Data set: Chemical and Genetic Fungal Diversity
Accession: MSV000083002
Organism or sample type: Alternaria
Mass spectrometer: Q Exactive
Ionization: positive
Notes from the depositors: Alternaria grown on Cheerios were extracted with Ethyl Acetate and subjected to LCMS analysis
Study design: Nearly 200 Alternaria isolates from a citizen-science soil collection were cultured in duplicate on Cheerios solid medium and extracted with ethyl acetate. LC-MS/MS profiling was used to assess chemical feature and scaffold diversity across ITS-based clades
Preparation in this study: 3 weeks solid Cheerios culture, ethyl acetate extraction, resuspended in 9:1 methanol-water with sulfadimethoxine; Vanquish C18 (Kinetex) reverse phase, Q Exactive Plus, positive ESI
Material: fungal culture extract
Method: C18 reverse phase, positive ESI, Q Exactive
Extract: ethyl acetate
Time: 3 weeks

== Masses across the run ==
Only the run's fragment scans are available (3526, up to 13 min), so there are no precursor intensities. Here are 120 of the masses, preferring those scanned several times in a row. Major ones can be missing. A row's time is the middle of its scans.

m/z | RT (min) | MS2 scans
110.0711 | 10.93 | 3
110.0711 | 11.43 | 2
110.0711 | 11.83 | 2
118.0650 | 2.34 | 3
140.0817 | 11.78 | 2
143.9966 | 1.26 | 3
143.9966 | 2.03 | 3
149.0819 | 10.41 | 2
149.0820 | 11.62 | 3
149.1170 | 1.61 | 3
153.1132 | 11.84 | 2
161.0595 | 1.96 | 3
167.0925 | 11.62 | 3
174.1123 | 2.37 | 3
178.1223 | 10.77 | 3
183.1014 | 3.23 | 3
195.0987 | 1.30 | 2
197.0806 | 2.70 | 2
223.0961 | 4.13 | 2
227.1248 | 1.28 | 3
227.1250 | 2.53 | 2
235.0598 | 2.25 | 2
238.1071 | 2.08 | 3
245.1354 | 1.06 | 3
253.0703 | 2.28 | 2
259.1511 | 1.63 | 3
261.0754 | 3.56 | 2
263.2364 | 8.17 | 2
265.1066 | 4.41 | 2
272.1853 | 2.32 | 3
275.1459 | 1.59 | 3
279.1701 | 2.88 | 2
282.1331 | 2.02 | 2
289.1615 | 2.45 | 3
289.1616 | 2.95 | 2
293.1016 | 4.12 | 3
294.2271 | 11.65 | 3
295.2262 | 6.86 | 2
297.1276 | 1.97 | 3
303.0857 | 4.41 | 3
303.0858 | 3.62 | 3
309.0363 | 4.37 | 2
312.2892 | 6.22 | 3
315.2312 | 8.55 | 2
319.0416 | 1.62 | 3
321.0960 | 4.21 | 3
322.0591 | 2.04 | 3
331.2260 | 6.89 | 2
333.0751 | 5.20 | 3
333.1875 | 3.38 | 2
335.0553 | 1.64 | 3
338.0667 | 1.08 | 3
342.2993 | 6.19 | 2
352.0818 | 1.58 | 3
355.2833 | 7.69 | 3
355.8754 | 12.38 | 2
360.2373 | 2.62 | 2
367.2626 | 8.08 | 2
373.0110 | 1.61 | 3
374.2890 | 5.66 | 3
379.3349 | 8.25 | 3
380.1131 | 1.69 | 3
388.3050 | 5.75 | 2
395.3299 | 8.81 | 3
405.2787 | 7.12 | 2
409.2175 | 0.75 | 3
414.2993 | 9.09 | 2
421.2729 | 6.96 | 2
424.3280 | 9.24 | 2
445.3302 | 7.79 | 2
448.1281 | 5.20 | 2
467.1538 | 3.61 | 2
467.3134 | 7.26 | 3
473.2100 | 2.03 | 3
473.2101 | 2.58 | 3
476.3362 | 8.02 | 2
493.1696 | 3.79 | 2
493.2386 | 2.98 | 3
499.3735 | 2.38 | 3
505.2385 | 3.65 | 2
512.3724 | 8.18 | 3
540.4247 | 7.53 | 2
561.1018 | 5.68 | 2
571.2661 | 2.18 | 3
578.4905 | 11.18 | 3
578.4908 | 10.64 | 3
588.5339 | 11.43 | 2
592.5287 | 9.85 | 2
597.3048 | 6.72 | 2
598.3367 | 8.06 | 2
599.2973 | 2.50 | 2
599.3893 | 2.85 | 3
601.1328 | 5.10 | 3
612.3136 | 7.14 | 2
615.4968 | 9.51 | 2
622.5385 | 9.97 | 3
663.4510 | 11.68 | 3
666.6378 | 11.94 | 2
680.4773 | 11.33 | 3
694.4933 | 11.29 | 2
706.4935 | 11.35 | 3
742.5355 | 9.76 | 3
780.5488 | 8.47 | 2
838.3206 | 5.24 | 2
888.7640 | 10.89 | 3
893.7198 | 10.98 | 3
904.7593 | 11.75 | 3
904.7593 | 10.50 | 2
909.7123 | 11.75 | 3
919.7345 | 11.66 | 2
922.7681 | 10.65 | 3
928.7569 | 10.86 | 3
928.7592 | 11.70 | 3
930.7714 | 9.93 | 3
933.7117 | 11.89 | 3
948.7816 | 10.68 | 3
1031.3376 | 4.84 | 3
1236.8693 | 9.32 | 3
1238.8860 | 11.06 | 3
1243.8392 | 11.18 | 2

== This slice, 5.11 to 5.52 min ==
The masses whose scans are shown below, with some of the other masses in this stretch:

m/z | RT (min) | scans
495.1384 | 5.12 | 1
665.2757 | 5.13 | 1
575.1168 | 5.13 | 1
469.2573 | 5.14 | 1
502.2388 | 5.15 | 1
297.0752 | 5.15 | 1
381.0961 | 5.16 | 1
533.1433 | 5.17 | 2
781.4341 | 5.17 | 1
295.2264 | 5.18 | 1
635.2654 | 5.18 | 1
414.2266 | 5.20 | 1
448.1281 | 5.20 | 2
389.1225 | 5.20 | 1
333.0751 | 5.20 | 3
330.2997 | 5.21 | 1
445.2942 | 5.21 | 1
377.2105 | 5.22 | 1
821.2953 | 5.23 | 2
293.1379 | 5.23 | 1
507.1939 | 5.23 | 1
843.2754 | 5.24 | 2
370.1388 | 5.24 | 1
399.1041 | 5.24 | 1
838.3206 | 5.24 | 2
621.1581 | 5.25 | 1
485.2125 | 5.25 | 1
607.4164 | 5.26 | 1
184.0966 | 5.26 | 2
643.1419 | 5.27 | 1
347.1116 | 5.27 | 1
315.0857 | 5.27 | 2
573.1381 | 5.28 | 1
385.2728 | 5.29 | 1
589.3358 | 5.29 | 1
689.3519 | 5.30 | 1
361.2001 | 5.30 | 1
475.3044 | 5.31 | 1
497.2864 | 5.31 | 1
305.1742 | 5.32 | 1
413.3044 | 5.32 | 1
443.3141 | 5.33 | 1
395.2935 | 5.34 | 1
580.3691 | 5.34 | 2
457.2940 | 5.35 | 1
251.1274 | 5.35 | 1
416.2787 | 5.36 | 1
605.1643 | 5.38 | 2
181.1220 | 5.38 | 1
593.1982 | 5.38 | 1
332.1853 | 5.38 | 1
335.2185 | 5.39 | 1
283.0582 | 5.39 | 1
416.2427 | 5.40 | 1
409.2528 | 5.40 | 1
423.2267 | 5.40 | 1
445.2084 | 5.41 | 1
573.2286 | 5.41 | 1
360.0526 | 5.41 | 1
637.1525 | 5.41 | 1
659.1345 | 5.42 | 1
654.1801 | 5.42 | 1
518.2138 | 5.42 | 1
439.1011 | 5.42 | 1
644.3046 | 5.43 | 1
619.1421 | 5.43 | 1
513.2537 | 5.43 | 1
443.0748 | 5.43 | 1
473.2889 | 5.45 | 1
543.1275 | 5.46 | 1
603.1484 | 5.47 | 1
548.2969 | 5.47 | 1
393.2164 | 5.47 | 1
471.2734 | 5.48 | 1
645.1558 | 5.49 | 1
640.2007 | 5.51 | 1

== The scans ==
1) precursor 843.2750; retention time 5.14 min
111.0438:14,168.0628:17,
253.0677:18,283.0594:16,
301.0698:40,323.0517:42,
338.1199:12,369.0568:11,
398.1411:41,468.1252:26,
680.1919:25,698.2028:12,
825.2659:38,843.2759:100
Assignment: Mass differences fit H2O to 825.2659. By mass alone: 111.0438 C6H7O2+. No formula scored well. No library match.

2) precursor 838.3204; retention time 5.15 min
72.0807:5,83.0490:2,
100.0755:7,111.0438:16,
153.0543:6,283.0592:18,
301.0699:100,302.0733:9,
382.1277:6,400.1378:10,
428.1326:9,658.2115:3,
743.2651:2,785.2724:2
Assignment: By mass alone: 153.0543 C8H9O3+, 111.0438 C6H7O2+, 100.0755 C5H10NO+. No formula scored well. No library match.

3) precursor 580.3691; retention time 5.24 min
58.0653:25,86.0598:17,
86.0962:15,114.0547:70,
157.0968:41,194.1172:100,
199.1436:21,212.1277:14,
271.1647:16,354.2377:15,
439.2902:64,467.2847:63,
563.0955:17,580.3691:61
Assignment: [M+H]+, C29H49N5O7, CC(C)CC1OC(=O)CCNC(=O)C(C)N(C)C(=O)C(C(C)C)N(C)C(=O)C(C(C)C)NC(=O)C2CCCN2C1=O, destruxin B2 [level 2].
Peak assignments: 580.3691 C29H50N5O7+ precursor | 467.2847 C23H39N4O6+ | 439.2902 C22H39N4O5+ | 354.2377 C18H32N3O4+ | 271.1647 C13H23N2O4+ | 212.1277 C11H18NO3+ | 199.1436 C10H19N2O2+ | 194.1172 C11H16NO2+ | 157.0968 C7H13N2O2+ | 114.0547 C5H8NO2+ | 86.0962 C5H12N+ | 86.0598 C4H8NO+ | 58.0653 C3H8N+

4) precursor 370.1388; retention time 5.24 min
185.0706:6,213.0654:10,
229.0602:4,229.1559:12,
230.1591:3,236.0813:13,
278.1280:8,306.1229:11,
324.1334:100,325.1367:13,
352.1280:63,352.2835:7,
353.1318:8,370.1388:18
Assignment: Likely formula C19H19N3O5 ([M+H]+, ion C19H20N3O5+). Estimated probability 1.00.
Peak assignments: 370.1388 C19H20N3O5+ precursor | 352.1280 C19H18N3O4+ (loss of H2O) | 324.1334 C18H18N3O3+ (loss of CH2O2) | 306.1229 C18H16N3O2+ (loss of CH2O2 + H2O) | 278.1280 C17H16N3O+ (loss of C2H4O4) | 236.0813 C14H10N3O+ | 213.0654 C12H9N2O2+ | 185.0706 C11H9N2O+

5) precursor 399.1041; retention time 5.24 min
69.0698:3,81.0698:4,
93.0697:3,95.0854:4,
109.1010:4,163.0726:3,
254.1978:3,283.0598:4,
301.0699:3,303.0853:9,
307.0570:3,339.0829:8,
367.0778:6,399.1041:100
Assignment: Likely formula C19H20O8 ([M+Na]+, ion C19H20NaO8+). Estimated probability 0.97.
Chance of each structure for C19H20O8 [M+Na]+: 26% Betaethrin A, COC(=O)c1c(O)cc(C)cc1Oc1c(O)cc(OC)cc1COC(C)=O | 74% none of these
Peak assignments: 399.1041 C19H20NaO8+ precursor | 367.0778 C18H16NaO7+ (loss of CH4O) | 339.0829 C17H16NaO6+ (loss of C2H4O2) | 307.0570 C16H12NaO5+ (loss of C3H8O3) | 303.0853 C16H15O6+ (loss of C3H5NaO2) | 301.0699 C16H13O6+ (loss of C3H7NaO2) | 283.0598 C16H11O5+ | 163.0726 C8H12NaO2+ | 109.1010 C8H13+ | 95.0854 C7H11+ | 93.0697 C7H9+ | 81.0698 C6H9+ | 69.0698 C5H9+

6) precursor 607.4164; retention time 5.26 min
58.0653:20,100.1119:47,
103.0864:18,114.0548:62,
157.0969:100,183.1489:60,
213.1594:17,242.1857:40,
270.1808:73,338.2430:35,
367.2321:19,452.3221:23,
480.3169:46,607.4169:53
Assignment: Likely formula C31H54N6O6 ([M+H]+, ion C31H55N6O6+). Estimated probability 0.99.
Peak assignments: 607.4169 C31H55N6O6+ precursor | 480.3169 C24H42N5O5+ | 452.3221 C23H42N5O4+ | 367.2321 C18H31N4O4+ | 338.2430 C18H32N3O3+ | 270.1808 C13H24N3O3+ | 242.1857 C12H24N3O2+ | 213.1594 C11H21N2O2+ | 183.1489 C10H19N2O+ | 157.0969 C7H13N2O2+ | 114.0548 C5H8NO2+ | 103.0864 C4H11N2O+ | 100.1119 C6H14N+ | 58.0653 C3H8N+

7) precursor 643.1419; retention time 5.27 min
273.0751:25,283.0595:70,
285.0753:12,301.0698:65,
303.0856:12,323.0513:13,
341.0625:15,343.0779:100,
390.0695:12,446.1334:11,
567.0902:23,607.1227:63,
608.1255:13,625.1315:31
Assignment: Mass differences fit H2O to 625.1315, 2 H2O to 607.1227. No formula scored well. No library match.

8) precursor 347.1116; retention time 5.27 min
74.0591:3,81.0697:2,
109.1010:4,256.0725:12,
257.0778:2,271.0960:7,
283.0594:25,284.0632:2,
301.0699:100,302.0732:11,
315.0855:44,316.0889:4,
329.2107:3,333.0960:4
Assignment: Likely formula C18H18O7 ([M+H]+, ion C18H19O7+). Estimated probability 0.99.
Peak assignments: 333.0960 C17H17O7+ (loss of CH2) | 315.0855 C17H15O6+ (loss of CH4O) | 301.0699 C16H13O6+ (loss of C2H6O) | 283.0594 C16H11O5+ | 271.0960 C16H15O4+ (loss of C2H4O3) | 256.0725 C15H12O4+•

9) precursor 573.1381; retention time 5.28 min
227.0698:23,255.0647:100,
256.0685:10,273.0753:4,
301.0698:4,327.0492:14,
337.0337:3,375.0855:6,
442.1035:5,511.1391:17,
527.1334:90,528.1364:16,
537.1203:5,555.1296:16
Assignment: Likely formula C31H24O11 ([M+H]+, ion C31H25O11+). Estimated probability 0.94.
Peak assignments: 555.1296 C31H23O10+ (loss of H2O) | 527.1334 C30H23O9+ (loss of CH2O2) | 511.1391 C30H23O8+ (loss of CH2O3) | 375.0855 C22H15O6+ | 327.0492 C17H11O7+ | 255.0647 C15H11O4+ | 227.0698 C14H11O3+

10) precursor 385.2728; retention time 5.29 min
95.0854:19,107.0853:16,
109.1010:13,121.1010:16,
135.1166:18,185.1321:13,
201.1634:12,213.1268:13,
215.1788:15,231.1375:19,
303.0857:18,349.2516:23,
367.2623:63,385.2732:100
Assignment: Precursor ion composition C25H37O3+; no structure assigned.
Peak assignments: 385.2732 C25H37O3+ precursor | 367.2623 C25H35O2+ (loss of H2O) | 349.2516 C25H33O+ (loss of 2 H2O) | 231.1375 C15H19O2+ | 215.1788 C16H23+ | 213.1268 C15H17O+ | 201.1634 C15H21+ | 185.1321 C14H17+ | 135.1166 C10H15+ | 121.1010 C9H13+ | 109.1010 C8H13+ | 107.0853 C8H11+ | 95.0854 C7H11+

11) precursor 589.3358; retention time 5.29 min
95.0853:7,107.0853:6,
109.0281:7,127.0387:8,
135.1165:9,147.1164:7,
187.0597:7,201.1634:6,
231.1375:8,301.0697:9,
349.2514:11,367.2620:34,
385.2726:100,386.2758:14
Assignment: Likely formula C33H48O9 ([M+H]+, ion C33H49O9+). Estimated probability 0.91.
Peak assignments: 385.2726 C25H37O3+ | 367.2620 C25H35O2+ | 349.2514 C25H33O+ | 301.0697 C16H13O6+ | 231.1375 C15H19O2+ | 201.1634 C15H21+ | 187.0597 C8H11O5+ | 147.1164 C11H15+ | 135.1165 C10H15+ | 127.0387 C6H7O3+ | 109.0281 C6H5O2+ | 107.0853 C8H11+ | 95.0853 C7H11+

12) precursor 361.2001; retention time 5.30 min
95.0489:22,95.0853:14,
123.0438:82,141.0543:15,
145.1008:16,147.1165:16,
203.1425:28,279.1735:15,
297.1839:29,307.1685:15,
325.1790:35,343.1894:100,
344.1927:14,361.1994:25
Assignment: Composition C21H29O5+; not identified further. Estimated probability 1.00. Likely class: Prenol lipids.
Peak assignments: 361.1994 C21H29O5+ precursor | 343.1894 C21H27O4+ (loss of H2O) | 325.1790 C21H25O3+ (loss of 2 H2O) | 307.1685 C21H23O2+ (loss of 3 H2O) | 297.1839 C20H25O2+ (loss of CH2O2 + H2O) | 279.1735 C20H23O+ | 203.1425 C14H19O+ | 147.1165 C11H15+ | 145.1008 C11H13+ | 141.0543 C7H9O3+ | 123.0438 C7H7O2+ | 95.0853 C7H11+ | 95.0489 C6H7O+

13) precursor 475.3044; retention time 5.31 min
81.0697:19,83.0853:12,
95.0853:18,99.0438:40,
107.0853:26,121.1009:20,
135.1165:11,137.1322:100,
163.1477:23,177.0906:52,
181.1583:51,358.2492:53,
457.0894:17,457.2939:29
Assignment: Composition C28H43O6+; not identified further. Estimated probability 0.99.
Peak assignments: 457.2939 C28H41O5+ (loss of H2O) | 358.2492 C23H34O3+• | 181.1583 C12H21O+ | 177.0906 C11H13O2+ | 163.1477 C12H19+ | 137.1322 C10H17+ | 135.1165 C10H15+ | 121.1009 C9H13+ | 107.0853 C8H11+ | 99.0438 C5H7O2+ | 95.0853 C7H11+ | 83.0853 C6H11+ | 81.0697 C6H9+

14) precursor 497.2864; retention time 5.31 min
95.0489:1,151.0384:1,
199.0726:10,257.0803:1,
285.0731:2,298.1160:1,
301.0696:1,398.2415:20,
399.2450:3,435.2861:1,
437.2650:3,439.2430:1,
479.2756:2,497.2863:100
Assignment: Likely formula C28H42O6 ([M+Na]+, ion C28H42NaO6+). Estimated probability 0.99.
Chance of each structure for C28H42O6 [M+Na]+: 10% Ambruticin, CCC1OC(C(C)=CC(C)C=CC2C(C)C2C=CC2OC(CC(=O)O)CC(O)C2O)CC=C1C | 3% CC(C=CC(C)C1(C)CCC2(C3=CC(O)C4CC(O)CCC4(C)C3=O)OC(=O)CC21)C(C)(C)O | 87% none of these
Peak assignments: 497.2863 C28H42NaO6+ precursor | 479.2756 C28H40NaO5+ (loss of H2O) | 437.2650 C26H38NaO4+ (loss of C2H4O2) | 435.2861 C27H40NaO3+ (loss of CH2O3) | 398.2415 C23H35NaO4+• | 285.0731 C14H14NaO5+ | 257.0803 C15H13O4+ | 199.0726 C11H12NaO2+ | 151.0384 C8H7O3+ | 95.0489 C6H7O+

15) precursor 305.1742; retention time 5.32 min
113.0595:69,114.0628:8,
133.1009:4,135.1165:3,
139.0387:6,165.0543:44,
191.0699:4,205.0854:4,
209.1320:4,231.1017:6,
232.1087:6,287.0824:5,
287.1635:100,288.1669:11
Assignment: Composition C18H25O4+; not identified further. Estimated probability 1.00.
Peak assignments: 287.1635 C18H23O3+ (loss of H2O) | 231.1017 C14H15O3+ (loss of C4H10O) | 205.0854 C12H13O3+ | 165.0543 C9H9O3+ | 139.0387 C7H7O3+ | 133.1009 C10H13+ | 113.0595 C6H9O2+

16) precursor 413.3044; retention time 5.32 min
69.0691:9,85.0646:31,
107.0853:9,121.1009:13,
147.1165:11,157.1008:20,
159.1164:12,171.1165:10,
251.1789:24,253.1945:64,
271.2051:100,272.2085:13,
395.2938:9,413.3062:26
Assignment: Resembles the [M+H]+ spectrum of diosgenin (CC1CCC2(OC1)OC1CC3C4CC=C5CC(O)CCC5(C)C4CCC3(C)C1C2C, m/z 415.3207); the precursor differs by -H2. (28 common, 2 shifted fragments) So [M+H]+ of C27H40O3. The formula is firmer than the structure.
Peak assignments: 413.3062 C27H41O3+ precursor | 271.2051 C19H27O+ | 253.1945 C19H25+ | 251.1789 C19H23+ | 171.1165 C13H15+ | 159.1164 C12H15+ | 157.1008 C12H13+ | 147.1165 C11H15+ | 121.1009 C9H13+ | 107.0853 C8H11+

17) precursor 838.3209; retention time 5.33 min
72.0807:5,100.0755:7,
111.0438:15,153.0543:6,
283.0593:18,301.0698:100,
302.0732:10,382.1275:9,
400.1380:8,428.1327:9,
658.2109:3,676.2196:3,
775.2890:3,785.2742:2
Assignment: By mass alone: 153.0543 C8H9O3+, 111.0438 C6H7O2+, 100.0755 C5H10NO+, 72.0807 C4H10N+. No formula scored well. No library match.

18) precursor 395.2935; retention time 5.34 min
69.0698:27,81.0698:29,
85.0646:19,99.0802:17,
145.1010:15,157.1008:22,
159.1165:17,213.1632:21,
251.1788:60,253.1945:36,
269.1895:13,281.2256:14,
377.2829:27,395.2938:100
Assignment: Comes out with scan 16, and together they fit one molecule, C27H40O3, as [M+H]+ there and [M+H-H2O]+ here. The ion is then C27H39O2+.
Peak assignments: 395.2938 C27H39O2+ precursor | 377.2829 C27H37O+ (loss of H2O) | 281.2256 C21H29+ | 269.1895 C19H25O+ | 253.1945 C19H25+ | 251.1788 C19H23+ | 213.1632 C16H21+ | 159.1165 C12H15+ | 157.1008 C12H13+ | 145.1010 C11H13+ | 99.0802 C6H11O+ | 85.0646 C5H9O+ | 81.0698 C6H9+ | 69.0698 C5H9+

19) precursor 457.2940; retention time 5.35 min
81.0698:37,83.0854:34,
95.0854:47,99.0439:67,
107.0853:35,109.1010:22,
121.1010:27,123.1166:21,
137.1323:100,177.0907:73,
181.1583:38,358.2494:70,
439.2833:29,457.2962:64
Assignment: Precursor ion composition C28H41O5+; no structure assigned.
Peak assignments: 457.2962 C28H41O5+ precursor | 439.2833 C28H39O4+ (loss of H2O) | 358.2494 C23H34O3+• | 181.1583 C12H21O+ | 177.0907 C11H13O2+ | 137.1323 C10H17+ | 123.1166 C9H15+ | 121.1010 C9H13+ | 109.1010 C8H13+ | 107.0853 C8H11+ | 99.0439 C5H7O2+ | 95.0854 C7H11+ | 83.0854 C6H11+ | 81.0698 C6H9+

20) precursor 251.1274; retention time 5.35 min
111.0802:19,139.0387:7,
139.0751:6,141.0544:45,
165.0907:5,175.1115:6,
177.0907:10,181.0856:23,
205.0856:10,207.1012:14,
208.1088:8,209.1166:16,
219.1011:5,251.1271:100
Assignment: Composition C14H19O4+; not identified further. Estimated probability 1.00.
Chance of each structure: 7% Phomapyrone G, COc1cc(C(C)=CC2(C)OC2C)oc(=O)c1C as [M+H]+ | 5% COc1cc(=O)oc(C(C)=CC2(C)OC2C)c1C as [M+H]+ (in silico) | 5% COc1cc(C(C)(O)C=C(C)C(C)O)oc(=O)c1C as [M+H-H2O]+ | 83% none of these
Peak assignments: 251.1271 C14H19O4+ precursor | 219.1011 C13H15O3+ (loss of CH4O) | 209.1166 C12H17O3+ (loss of C2H2O) | 208.1088 C12H16O3+• | 207.1012 C12H15O3+ (loss of C2H4O) | 205.0856 C12H13O3+ (loss of C2H6O) | 181.0856 C10H13O3+ (loss of C4H6O) | 177.0907 C11H13O2+ (loss of C3H6O2) | 175.1115 C12H15O+ (loss of C2H4O3) | 165.0907 C10H13O2+ (loss of C4H6O2) | 141.0544 C7H9O3+ | 139.0751 C8H11O2+ | 139.0387 C7H7O3+ | 111.0802 C7H11O+

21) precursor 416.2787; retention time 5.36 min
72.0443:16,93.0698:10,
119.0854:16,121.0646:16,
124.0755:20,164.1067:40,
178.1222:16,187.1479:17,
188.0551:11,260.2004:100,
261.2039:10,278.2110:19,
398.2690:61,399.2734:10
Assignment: Composition C25H38NO4+; not identified further. Estimated probability 1.00.
Peak assignments: 398.2690 C25H36NO3+ (loss of H2O) | 278.2110 C17H28NO2+ | 260.2004 C17H26NO+ | 187.1479 C14H19+ | 178.1222 C11H16NO+ | 164.1067 C10H14NO+ | 124.0755 C7H10NO+ | 121.0646 C8H9O+ | 119.0854 C9H11+ | 93.0698 C7H9+ | 72.0443 C3H6NO+

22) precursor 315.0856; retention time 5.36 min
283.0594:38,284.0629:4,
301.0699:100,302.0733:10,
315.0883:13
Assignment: Composition C17H15O6+; not identified further. Estimated probability 1.00.
Peak assignments: 315.0883 C17H15O6+ precursor | 301.0699 C16H13O6+ (loss of CH2) | 283.0594 C16H11O5+ (loss of CH4O)

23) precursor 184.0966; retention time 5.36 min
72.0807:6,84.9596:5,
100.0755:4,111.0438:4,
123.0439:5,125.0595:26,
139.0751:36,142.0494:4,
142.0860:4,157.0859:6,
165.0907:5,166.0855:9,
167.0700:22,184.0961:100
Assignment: Composition C9H14NO3+; not identified further. Estimated probability 1.00.
Peak assignments: 184.0961 C9H14NO3+ precursor | 167.0700 C9H11O3+ (loss of NH3) | 166.0855 C9H12NO2+ (loss of H2O) | 157.0859 C8H13O3+ (loss of HCN) | 142.0860 C7H12NO2+ (loss of C2H2O) | 142.0494 C6H8NO3+ (loss of C3H6) | 139.0751 C8H11O2+ (loss of CH3NO) | 125.0595 C7H9O2+ (loss of C2H5NO) | 123.0439 C7H7O2+ (loss of C2H7NO) | 111.0438 C6H7O2+ (loss of C3H7NO) | 100.0755 C5H10NO+ (loss of C4H4O2) | 72.0807 C4H10N+

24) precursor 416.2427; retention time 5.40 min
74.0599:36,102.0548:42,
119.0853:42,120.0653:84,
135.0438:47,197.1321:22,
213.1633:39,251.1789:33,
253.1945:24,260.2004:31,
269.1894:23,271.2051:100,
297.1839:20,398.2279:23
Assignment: Composition C24H34NO5+; not identified further. Estimated probability 0.99.
Peak assignments: 297.1839 C20H25O2+ | 271.2051 C19H27O+ | 269.1894 C19H25O+ | 260.2004 C17H26NO+ | 253.1945 C19H25+ | 251.1789 C19H23+ | 213.1633 C16H21+ | 197.1321 C15H17+ | 135.0438 C8H7O2+ | 120.0653 C4H10NO3+ | 119.0853 C9H11+ | 102.0548 C4H8NO2+ | 74.0599 C3H8NO+

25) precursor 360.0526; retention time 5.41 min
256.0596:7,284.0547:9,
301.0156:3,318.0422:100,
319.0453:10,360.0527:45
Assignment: Likely formula C17H13NO6S ([M+H]+, ion C17H14NO6S+). Estimated probability 0.84.
Peak assignments: 360.0527 C17H14NO6S+ precursor | 318.0422 C15H12NO5S+ (loss of C2H2O) | 284.0547 C15H10NO5+ (loss of C2H4OS) | 256.0596 C14H10NO4+

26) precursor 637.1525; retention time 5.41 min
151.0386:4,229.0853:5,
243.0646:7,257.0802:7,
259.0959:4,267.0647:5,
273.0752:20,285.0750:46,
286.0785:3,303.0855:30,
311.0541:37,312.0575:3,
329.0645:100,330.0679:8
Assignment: Candidate ion formulas, none certain: C32H29O14+ 0.47; C30H30NaO14+ 0.09. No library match.

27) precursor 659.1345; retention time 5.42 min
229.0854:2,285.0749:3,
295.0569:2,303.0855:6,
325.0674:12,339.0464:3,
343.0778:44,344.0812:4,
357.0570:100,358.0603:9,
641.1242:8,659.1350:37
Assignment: Likely formula C32H28O14 ([M+Na]+, ion C32H28NaO14+). This ion alone may not settle the call. Estimated probability 0.91.
Peak assignments: 659.1350 C32H28NaO14+ precursor | 641.1242 C32H26NaO13+ (loss of H2O) | 357.0570 C16H14NaO8+ | 343.0778 C16H16NaO7+ | 325.0674 C16H14NaO6+ | 303.0855 C16H15O6+

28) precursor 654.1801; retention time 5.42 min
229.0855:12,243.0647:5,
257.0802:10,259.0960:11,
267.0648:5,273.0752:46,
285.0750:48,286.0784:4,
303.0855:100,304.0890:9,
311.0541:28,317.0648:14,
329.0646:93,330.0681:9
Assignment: Elutes with scan 27, and together they fit one molecule, C32H28O14, as [M+Na]+ there and [M+NH4]+ here. The ion is then C32H32NO14+.
Peak assignments: 329.0646 C17H13O7+ | 317.0648 C16H13O7+ | 311.0541 C17H11O6+ | 303.0855 C16H15O6+ | 285.0750 C16H13O5+ | 273.0752 C15H13O5+ | 267.0648 C16H11O4+ | 259.0960 C15H15O4+ | 257.0802 C15H13O4+ | 243.0647 C14H11O4+ | 229.0855 C14H13O3+

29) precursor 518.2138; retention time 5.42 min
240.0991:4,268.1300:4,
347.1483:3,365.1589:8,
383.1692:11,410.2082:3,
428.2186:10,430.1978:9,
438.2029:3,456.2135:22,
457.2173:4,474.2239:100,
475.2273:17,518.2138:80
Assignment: Likely formula C28H33NO7 ([M+Na]+, ion C28H33NNaO7+). Estimated probability 0.98.
Peak assignments: 518.2138 C28H33NNaO7+ precursor | 474.2239 C27H33NNaO5+ (loss of CO2) | 456.2135 C27H31NNaO4+ (loss of CH2O3) | 430.1978 C25H29NNaO4+ (loss of C3H4O3) | 428.2186 C26H31NNaO3+ (loss of C2H2O4) | 383.1692 C20H26NNaO5+• | 365.1589 C19H25O7+

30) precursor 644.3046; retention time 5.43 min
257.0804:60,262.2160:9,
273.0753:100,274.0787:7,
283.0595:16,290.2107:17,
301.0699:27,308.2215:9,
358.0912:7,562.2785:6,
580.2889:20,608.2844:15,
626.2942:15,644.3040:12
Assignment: Mass differences fit H2O to 626.2942, 2 H2O to 608.2844, CH2O2 + H2O to 580.2889. No formula scored well. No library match.

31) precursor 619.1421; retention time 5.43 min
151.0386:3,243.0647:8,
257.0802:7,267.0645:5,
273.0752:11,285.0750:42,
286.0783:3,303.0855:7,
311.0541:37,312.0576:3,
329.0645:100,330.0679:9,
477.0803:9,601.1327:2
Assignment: Best ion formula, uncertain: C32H27O13+. This scan alone may not settle the call. Estimated probability 0.74.
Peak assignments: 477.0803 C25H17O10+ | 329.0645 C17H13O7+ | 311.0541 C17H11O6+ | 303.0855 C16H15O6+ | 285.0750 C16H13O5+ | 273.0752 C15H13O5+ | 267.0645 C16H11O4+ | 257.0802 C15H13O4+ | 243.0647 C14H11O4+

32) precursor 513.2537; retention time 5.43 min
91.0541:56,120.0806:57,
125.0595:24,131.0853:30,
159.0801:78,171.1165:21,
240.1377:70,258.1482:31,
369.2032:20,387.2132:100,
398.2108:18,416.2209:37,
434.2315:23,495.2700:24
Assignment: By mass alone: 171.1165 C13H15+, 131.0853 C10H11+, 125.0595 C7H9O2+, 120.0806 C8H10N+, 91.0541 C7H7+. Often a marker: 120.0806 (phenylalanine immonium), 91.0541 (benzyl or tropylium); isomers are possible. No formula scored well. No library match.

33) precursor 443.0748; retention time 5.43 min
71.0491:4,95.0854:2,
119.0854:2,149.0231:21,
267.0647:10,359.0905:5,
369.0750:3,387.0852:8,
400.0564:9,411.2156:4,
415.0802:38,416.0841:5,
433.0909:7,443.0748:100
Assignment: Best ion formula, uncertain: C25H15O8+. Estimated probability 0.78.
Peak assignments: 443.0748 C25H15O8+ precursor | 415.0802 C24H15O7+ (loss of CO) | 400.0564 C23H12O7+• | 387.0852 C23H15O6+ (loss of C2O2) | 369.0750 C23H13O5+ (loss of C2H2O3) | 359.0905 C22H15O5+ (loss of C3O3) | 149.0231 C8H5O3+

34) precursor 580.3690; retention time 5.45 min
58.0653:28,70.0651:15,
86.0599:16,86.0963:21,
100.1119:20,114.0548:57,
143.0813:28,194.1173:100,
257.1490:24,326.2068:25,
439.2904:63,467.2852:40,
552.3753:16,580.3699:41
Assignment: [M+H]+ of C29H49N5O7; a weak lead is CCC(C)C1NC(=O)C2CCCN2C(=O)C(C(C)C)OC(=O)CCNC(=O)C(C)N(C)C(=O)C(C(C)C)N(C)C1=O or something close to it. Estimated probability 0.51. Likely class: Peptidomimetics.
Peak assignments: 580.3699 C29H50N5O7+ precursor | 552.3753 C28H50N5O6+ (loss of CO) | 467.2852 C23H39N4O6+ | 439.2904 C22H39N4O5+ | 326.2068 C16H28N3O4+ | 257.1490 C12H21N2O4+ | 194.1173 C11H16NO2+ | 143.0813 C6H11N2O2+ | 114.0548 C5H8NO2+ | 100.1119 C6H14N+ | 86.0963 C5H12N+ | 86.0599 C4H8NO+ | 70.0651 C4H8N+ | 58.0653 C3H8N+

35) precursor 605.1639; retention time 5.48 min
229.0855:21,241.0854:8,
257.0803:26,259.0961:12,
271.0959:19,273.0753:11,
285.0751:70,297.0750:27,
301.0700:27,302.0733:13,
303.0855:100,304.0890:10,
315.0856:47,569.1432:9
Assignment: Composition C32H29O12+; not identified further. Estimated probability 0.97.
Peak assignments: 569.1432 C32H25O10+ (loss of 2 H2O) | 315.0856 C17H15O6+ | 303.0855 C16H15O6+ | 301.0700 C16H13O6+ | 297.0750 C17H13O5+ | 285.0751 C16H13O5+ | 273.0753 C15H13O5+ | 271.0959 C16H15O4+ | 259.0961 C15H15O4+ | 257.0803 C15H13O4+ | 241.0854 C15H13O3+ | 229.0855 C14H13O3+

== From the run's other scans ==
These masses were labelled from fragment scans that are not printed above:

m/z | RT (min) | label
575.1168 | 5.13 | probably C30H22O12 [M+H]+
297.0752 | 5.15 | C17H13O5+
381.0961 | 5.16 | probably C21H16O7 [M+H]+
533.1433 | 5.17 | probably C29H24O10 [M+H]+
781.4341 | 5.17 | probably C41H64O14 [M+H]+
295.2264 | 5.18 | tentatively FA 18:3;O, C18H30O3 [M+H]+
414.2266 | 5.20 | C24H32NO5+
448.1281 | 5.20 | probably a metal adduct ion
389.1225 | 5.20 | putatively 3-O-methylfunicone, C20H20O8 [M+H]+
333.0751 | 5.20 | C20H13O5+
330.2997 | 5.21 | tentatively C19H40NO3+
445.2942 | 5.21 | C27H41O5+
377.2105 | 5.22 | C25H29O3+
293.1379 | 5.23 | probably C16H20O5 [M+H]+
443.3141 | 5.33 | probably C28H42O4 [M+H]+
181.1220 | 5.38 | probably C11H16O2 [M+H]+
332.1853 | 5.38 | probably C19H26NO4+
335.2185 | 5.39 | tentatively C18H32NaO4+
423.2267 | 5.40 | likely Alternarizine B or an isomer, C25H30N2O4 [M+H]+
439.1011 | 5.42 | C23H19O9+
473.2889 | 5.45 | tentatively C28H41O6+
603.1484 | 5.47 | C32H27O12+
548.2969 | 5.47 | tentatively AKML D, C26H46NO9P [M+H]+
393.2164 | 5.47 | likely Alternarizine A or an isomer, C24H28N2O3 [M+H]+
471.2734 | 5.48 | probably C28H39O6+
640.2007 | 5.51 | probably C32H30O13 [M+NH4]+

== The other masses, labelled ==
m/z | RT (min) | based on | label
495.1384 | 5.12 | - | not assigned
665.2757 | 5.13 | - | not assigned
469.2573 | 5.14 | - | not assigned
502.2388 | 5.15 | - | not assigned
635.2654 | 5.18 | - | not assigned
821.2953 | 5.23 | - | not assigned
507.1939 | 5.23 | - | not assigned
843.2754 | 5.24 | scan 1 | not assigned
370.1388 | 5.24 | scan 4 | probably C19H19N3O5 [M+H]+
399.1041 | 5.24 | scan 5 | probably C19H20O8 [M+Na]+
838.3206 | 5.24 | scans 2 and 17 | not assigned
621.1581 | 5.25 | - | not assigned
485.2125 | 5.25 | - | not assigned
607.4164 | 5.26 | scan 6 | probably C31H54N6O6 [M+H]+
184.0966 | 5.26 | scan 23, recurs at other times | C9H14NO3+ (perhaps background, or a peak's tail)
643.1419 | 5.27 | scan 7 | not assigned
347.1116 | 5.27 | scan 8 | probably C18H18O7 [M+H]+
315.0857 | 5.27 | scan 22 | C17H15O6+
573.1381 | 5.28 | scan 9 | probably C31H24O11 [M+H]+
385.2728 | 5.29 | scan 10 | C25H37O3+
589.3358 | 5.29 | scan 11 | probably C33H48O9 [M+H]+
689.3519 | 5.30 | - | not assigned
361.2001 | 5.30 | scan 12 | C21H29O5+
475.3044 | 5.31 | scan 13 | C28H43O6+
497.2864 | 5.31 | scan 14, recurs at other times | probably C28H42O6 [M+Na]+ (perhaps background, or a peak's tail)
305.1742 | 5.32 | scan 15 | C18H25O4+
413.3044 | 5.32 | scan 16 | probably C27H40O3 [M+H]+
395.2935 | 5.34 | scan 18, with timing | probably [M+H-H2O]+ of the molecule that gives 413.3044 (C27H40O3)
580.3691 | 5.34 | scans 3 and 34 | putatively destruxin B2, C29H49N5O7 [M+H]+
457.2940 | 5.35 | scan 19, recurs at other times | C28H41O5+ (perhaps background, or a peak's tail)
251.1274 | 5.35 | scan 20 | C14H19O4+
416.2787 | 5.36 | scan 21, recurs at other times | C25H38NO4+ (perhaps background, or a peak's tail)
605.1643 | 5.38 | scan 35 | C32H29O12+
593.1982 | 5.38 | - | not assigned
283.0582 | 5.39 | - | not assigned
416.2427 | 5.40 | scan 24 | C24H34NO5+
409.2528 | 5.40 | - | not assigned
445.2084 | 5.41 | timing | probably [M+Na]+ of the molecule that gives 423.2267 (likely Alternarizine B or an isomer)
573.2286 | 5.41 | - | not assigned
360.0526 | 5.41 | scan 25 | probably C17H13NO6S [M+H]+
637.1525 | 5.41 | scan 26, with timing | probably [M+H]+ of the molecule that gives 654.1801 (C32H28O14)
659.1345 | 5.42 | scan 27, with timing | probably [M+Na]+ of the molecule that gives 654.1801 (C32H28O14)
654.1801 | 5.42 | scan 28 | probably C32H28O14 [M+NH4]+
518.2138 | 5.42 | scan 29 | probably C28H33NO7 [M+Na]+
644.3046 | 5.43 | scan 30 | not assigned
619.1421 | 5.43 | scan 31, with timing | probably [M+H-H2O]+ of the molecule that gives 654.1801 (C32H28O14)
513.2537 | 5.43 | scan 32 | not assigned
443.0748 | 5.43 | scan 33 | tentatively C25H15O8+
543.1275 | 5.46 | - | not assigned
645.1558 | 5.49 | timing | probably [M+Na]+ of the molecule that gives 640.2007 (C32H30O13)

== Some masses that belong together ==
- At 5.32 min, 2 masses probably come from one molecule, C27H40O3: 413.3044 [M+H]+ and 395.2935 [M+H-H2O]+.
- At 5.40 min, 2 masses probably come from one molecule, likely Alternarizine B or an isomer (C25H30N2O4): 423.2267 [M+H]+ and 445.2084 [M+Na]+.
- At 5.42 min, 4 masses probably come from one molecule, C32H28O14: 654.1801 [M+NH4]+, 637.1525 [M+H]+, 659.1345 [M+Na]+ and 619.1421 [M+H-H2O]+.
- At 5.51 min, 2 masses probably come from one molecule, C32H30O13: 640.2007 [M+NH4]+ and 645.1558 [M+Na]+.